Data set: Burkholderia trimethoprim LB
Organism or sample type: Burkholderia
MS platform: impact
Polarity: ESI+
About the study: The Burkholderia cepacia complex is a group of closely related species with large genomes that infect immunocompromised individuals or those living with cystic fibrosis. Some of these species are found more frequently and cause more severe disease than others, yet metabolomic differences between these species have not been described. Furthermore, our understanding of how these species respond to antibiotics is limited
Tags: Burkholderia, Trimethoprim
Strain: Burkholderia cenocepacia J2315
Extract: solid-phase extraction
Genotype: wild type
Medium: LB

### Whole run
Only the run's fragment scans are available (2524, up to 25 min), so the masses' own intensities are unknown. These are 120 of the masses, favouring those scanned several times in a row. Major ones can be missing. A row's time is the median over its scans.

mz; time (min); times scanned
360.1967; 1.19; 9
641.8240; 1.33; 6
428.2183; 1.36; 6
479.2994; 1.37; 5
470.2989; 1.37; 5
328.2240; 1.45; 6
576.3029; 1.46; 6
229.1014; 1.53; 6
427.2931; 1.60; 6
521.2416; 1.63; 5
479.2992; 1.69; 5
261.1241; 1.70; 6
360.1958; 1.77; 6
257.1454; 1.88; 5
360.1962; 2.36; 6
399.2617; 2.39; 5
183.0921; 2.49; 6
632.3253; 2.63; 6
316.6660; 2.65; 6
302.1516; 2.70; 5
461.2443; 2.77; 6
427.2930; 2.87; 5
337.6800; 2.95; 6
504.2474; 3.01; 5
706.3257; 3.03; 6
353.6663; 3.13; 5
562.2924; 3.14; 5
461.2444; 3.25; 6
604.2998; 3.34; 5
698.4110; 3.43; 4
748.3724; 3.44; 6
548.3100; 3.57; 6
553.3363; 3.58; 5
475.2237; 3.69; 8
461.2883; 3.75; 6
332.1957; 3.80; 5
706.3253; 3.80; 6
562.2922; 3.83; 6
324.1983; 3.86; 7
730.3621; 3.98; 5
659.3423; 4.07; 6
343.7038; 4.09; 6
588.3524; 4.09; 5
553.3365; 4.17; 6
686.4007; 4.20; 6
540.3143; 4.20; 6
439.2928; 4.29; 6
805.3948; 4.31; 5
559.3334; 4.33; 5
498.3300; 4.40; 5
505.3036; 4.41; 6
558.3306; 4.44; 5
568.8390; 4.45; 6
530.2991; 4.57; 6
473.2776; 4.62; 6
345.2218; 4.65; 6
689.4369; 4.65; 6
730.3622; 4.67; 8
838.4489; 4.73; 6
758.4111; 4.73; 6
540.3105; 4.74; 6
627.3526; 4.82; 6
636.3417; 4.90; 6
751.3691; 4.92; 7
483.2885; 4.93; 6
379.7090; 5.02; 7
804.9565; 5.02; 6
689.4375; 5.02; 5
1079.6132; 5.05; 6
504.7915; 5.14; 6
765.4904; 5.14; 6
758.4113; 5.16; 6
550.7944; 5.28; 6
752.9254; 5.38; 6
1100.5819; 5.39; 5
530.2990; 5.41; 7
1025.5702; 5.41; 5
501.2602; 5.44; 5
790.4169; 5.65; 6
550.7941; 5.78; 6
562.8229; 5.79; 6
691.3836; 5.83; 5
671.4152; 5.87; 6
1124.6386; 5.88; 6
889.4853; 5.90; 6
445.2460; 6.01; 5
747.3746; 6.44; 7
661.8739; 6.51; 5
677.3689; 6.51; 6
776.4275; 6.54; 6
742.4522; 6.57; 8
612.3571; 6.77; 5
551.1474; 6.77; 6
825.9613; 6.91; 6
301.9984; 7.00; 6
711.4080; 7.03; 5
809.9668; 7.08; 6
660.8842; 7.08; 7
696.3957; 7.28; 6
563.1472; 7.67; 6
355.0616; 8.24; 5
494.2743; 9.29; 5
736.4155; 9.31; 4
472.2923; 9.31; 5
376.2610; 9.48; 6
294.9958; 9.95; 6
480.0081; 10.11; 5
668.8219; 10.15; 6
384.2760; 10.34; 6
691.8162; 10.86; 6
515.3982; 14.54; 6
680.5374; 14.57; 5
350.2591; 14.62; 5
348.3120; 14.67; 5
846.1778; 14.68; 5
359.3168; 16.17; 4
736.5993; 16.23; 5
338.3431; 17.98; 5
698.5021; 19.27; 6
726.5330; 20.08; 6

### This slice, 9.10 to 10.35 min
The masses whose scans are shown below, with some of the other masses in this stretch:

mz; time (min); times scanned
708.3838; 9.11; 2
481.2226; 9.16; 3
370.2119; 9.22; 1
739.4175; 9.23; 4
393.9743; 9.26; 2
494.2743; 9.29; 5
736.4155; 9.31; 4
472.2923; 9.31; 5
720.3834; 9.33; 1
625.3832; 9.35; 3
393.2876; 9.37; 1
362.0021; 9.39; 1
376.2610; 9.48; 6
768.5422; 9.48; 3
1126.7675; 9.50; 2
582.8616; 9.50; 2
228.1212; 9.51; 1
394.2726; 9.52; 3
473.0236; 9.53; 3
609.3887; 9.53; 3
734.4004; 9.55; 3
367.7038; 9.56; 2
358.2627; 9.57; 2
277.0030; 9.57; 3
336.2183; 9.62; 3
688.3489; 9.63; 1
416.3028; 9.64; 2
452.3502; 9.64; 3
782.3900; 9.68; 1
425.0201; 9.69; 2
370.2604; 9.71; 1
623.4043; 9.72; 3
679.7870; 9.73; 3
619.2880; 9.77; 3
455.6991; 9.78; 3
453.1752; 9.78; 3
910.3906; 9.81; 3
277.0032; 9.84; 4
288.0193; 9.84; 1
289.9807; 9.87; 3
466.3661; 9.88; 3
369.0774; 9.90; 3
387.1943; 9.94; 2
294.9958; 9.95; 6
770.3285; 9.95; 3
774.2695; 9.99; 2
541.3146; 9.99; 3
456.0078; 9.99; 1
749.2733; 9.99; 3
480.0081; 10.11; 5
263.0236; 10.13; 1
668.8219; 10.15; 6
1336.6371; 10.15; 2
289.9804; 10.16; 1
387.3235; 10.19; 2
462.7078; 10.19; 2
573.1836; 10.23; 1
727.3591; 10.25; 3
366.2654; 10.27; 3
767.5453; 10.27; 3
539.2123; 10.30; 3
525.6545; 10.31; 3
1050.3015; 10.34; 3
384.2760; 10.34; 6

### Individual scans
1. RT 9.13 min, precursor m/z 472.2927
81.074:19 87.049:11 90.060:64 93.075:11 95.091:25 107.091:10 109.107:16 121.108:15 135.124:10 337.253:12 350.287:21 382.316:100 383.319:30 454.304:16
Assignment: Ion formula probably C24H42NO8+. A better scan would help confirm this. Much of the strong signal is not assigned to this ion.

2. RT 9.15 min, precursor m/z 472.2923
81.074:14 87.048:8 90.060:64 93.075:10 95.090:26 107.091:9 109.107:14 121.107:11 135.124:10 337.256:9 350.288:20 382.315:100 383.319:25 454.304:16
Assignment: The ion is C24H42NO8+. A better scan would help confirm this. Much of the strong signal is not assigned to this ion.

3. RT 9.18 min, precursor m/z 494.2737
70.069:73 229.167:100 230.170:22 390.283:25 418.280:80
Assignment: Ion formula probably C24H41NNaO8+. A better scan would help confirm this.

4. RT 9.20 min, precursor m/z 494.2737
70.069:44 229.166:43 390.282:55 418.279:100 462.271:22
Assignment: Ion formula probably C24H41NNaO8+. A better scan would help confirm this.

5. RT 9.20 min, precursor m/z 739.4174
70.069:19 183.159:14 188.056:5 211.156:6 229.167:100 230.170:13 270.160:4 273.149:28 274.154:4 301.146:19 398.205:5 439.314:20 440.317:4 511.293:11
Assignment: C37H55N8O8+; most likely C37H54N8O8 as [M+H]+. No structure assigned. A better scan would help confirm this. (p = 0.74).
Peak assignments: 511.293: C28H39N4O5+; 398.205: C17H28N5O6+; 301.146: C19H17N4+; 273.149: C17H21O3+; 229.167: C10H21N4O2+; 211.156: C10H19N4O+; 188.056: C7H10NO5+

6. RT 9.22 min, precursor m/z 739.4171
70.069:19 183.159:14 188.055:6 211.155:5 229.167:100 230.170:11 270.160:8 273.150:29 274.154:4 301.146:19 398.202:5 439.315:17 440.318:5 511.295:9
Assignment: C37H55N8O8+; most likely C37H54N8O8 as [M+H]+. No structure assigned. A better scan would help confirm this. (p = 0.72).
Peak assignments: 439.315: C20H39N8O3+; 301.146: C19H17N4+; 273.150: C17H21O3+; 270.160: C16H20N3O+; 229.167: C10H21N4O2+; 188.055: C7H10NO5+

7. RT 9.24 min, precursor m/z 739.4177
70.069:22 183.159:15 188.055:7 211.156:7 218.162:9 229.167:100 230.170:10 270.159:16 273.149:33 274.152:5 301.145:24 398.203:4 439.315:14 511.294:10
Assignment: Ion formula probably C37H55N8O8+. A better scan would help confirm this. (p = 0.64).
Peak assignments: 511.294: C28H39N4O5+; 301.145: C19H17N4+; 273.149: C17H21O3+; 229.167: C10H21N4O2+; 218.162: C8H20N5O2+; 211.156: C10H19N4O+; 188.055: C7H10NO5+

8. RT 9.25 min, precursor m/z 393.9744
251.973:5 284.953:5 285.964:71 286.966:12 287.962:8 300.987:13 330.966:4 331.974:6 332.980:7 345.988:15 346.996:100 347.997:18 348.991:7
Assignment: Likely inorganic or metal-containing ion. (p = 0.80)

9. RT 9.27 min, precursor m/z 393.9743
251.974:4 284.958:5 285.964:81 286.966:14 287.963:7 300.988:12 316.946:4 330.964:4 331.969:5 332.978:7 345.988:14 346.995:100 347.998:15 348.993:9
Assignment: Likely inorganic or metal-containing ion. (p = 0.80)

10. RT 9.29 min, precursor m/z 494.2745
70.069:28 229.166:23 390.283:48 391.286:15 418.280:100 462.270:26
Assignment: Ion formula probably C24H41NNaO8+. A better scan would help confirm this.

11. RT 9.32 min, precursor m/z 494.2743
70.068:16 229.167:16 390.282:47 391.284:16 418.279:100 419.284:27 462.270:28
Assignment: Ion formula probably C24H41NNaO8+. A better scan would help confirm this.

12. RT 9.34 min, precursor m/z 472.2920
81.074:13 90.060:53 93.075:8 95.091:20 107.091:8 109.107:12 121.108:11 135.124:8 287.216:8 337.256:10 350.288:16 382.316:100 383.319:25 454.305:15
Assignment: The ion is C24H42NO8+. A better scan would help confirm this. Much of the strong signal is not assigned to this ion.

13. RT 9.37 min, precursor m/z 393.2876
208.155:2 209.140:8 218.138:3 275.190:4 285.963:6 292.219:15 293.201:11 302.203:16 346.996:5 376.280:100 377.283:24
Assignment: The ion is C21H37N4O3+. A better scan would help confirm this.

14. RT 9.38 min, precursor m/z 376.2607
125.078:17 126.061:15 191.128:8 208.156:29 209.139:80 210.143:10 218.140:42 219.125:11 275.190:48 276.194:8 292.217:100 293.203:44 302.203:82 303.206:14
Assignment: The ion is C21H34N3O3+. A better scan would help confirm this.

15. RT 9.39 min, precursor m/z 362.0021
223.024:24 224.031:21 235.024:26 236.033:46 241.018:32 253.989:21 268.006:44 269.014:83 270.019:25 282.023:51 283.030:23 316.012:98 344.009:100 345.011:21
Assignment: Ion formula probably C17H10NNaO3PS+.

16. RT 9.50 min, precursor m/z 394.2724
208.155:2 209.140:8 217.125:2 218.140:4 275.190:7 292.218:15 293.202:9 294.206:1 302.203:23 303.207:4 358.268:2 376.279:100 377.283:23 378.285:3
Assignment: Ion formula probably C21H36N3O4+. A better scan would help confirm this. Much of the strong signal is not assigned to this ion.

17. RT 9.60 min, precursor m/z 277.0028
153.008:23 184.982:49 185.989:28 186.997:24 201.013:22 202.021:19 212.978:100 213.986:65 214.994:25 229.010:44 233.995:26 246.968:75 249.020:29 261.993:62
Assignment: The ion is C10H13O3S3+. A better scan would help confirm this. Much of the strong signal is not assigned to this ion.

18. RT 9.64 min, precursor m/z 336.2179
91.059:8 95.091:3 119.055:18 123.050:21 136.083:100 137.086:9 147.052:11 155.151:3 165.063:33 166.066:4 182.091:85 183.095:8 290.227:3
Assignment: The ion is C19H30NO4+. A better scan would help confirm this. Much of the strong signal is not assigned to this ion.

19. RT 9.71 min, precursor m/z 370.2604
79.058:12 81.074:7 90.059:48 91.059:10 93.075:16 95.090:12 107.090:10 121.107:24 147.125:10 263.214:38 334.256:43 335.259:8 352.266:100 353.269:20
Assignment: The ion is C20H36NO5+. A better scan would help confirm this. Much of the strong signal is not assigned to this ion.

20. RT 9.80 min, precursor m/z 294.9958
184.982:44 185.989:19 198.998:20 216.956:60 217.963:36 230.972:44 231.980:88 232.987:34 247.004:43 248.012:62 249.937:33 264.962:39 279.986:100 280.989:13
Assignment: Likely inorganic or metal-containing ion. (p = 0.80)

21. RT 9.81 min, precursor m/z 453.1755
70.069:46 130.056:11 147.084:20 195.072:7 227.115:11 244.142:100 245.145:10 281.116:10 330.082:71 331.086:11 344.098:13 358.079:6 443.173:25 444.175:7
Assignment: Ion formula probably C20H30NaO10+. A better scan would help confirm this. Much of the strong signal is not assigned to this ion.

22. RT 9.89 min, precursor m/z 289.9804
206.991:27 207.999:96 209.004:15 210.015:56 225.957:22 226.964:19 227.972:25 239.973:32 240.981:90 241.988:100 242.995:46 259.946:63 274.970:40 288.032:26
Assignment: Reads as calcium adduct ion (CaC11H8NO4S+). (p = 0.52)

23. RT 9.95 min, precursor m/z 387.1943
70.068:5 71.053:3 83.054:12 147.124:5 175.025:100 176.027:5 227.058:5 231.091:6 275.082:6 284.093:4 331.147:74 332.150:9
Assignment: Candidate ion formulas, none certain: C19H32O6P+, score 0.36. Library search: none.

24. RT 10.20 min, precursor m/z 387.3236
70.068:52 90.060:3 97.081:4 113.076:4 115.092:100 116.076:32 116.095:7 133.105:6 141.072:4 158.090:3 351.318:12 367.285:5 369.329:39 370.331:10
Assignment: Ion formula probably C21H43N2O4+. Much of the strong signal is not assigned to this ion.

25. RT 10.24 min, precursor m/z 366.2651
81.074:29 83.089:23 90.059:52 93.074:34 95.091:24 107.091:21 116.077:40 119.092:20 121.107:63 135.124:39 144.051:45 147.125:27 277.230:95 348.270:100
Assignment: The ion is C21H36NO4+. A better scan would help confirm this. Much of the strong signal is not assigned to this ion.

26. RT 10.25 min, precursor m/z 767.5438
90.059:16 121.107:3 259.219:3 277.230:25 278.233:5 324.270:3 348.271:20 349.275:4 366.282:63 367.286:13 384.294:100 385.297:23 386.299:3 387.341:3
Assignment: Ion formula probably C42H75N2O10+. A better scan would help confirm this.

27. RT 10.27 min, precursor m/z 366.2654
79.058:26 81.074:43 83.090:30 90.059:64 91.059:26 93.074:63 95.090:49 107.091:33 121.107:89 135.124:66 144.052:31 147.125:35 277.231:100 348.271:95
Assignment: The ion is C21H36NO4+. A better scan would help confirm this. Much of the strong signal is not assigned to this ion.

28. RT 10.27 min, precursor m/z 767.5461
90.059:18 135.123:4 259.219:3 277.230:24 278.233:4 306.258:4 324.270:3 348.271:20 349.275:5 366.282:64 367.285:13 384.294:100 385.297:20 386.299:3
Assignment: Ion formula probably C42H75N2O10+. A better scan would help confirm this.

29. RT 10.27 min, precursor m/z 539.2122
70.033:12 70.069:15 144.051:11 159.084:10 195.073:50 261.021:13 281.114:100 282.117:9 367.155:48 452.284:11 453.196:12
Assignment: The ion is C24H36NaO12+. A better scan would help confirm this.

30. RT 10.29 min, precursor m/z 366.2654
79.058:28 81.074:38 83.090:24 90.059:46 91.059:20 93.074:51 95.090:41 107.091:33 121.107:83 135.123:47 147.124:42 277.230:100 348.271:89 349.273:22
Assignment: Ion formula probably C21H36NO4+. A better scan would help confirm this. Much of the strong signal is not assigned to this ion.

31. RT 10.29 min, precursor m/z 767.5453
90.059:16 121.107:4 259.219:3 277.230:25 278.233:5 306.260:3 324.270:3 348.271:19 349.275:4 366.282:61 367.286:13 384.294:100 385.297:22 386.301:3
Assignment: Ion formula probably C42H75N2O10+. A better scan would help confirm this.

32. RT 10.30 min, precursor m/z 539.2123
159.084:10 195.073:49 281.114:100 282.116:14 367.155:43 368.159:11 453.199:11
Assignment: Ion formula probably C24H36NaO12+. A better scan would help confirm this.

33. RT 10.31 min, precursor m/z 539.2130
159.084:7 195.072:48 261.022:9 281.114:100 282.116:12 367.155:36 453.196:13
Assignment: Ion formula probably C24H36NaO12+. A better scan would help confirm this.

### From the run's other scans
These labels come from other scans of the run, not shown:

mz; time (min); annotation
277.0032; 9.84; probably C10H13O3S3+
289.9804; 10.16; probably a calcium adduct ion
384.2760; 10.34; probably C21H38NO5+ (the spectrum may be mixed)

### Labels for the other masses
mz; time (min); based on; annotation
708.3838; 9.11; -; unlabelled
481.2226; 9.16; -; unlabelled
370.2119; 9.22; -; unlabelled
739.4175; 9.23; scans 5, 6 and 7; probably C37H54N8O8 [M+H]+
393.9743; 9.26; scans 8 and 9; probably an inorganic or metal-containing ion
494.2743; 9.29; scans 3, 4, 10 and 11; tentatively C24H41NNaO8+
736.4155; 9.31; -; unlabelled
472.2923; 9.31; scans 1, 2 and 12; tentatively C24H42NO8+ (the spectrum may be mixed)
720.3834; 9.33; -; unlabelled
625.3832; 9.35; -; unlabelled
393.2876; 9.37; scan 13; probably C21H37N4O3+
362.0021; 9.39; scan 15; tentatively C17H10NNaO3PS+
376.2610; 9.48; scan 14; probably C21H34N3O3+
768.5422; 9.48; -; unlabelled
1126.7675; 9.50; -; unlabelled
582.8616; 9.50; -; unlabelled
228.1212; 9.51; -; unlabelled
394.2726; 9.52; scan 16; tentatively C21H36N3O4+ (the spectrum may be mixed)
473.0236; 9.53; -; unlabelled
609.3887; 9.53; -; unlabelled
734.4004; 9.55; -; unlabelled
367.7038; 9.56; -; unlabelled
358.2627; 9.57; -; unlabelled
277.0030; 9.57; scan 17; probably C10H13O3S3+ (the spectrum may be mixed)
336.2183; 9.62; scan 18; probably C19H30NO4+ (the spectrum may be mixed)
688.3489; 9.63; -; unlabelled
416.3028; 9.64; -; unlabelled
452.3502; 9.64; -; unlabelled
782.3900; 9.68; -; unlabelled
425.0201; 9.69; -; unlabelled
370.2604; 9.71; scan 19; probably C20H36NO5+ (the spectrum may be mixed)
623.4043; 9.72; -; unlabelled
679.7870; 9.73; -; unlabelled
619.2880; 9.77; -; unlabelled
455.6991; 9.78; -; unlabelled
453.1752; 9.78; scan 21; tentatively C20H30NaO10+ (the spectrum may be mixed)
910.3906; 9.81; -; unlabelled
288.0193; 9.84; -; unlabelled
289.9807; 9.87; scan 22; probably a calcium adduct ion
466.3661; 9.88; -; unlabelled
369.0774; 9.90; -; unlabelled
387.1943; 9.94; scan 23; unlabelled
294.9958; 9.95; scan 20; probably an inorganic or metal-containing ion
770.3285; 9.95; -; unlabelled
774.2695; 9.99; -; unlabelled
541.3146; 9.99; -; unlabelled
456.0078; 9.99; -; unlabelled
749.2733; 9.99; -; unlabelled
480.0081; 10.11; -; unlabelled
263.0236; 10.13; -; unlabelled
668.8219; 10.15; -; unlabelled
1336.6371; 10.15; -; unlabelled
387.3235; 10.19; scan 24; tentatively C21H43N2O4+ (the spectrum may be mixed)
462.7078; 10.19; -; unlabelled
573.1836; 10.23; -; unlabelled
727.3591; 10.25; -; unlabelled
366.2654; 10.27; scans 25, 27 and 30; probably C21H36NO4+ (the spectrum may be mixed)
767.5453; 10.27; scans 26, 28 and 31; tentatively C42H75N2O10+
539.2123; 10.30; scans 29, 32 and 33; probably C24H36NaO12+
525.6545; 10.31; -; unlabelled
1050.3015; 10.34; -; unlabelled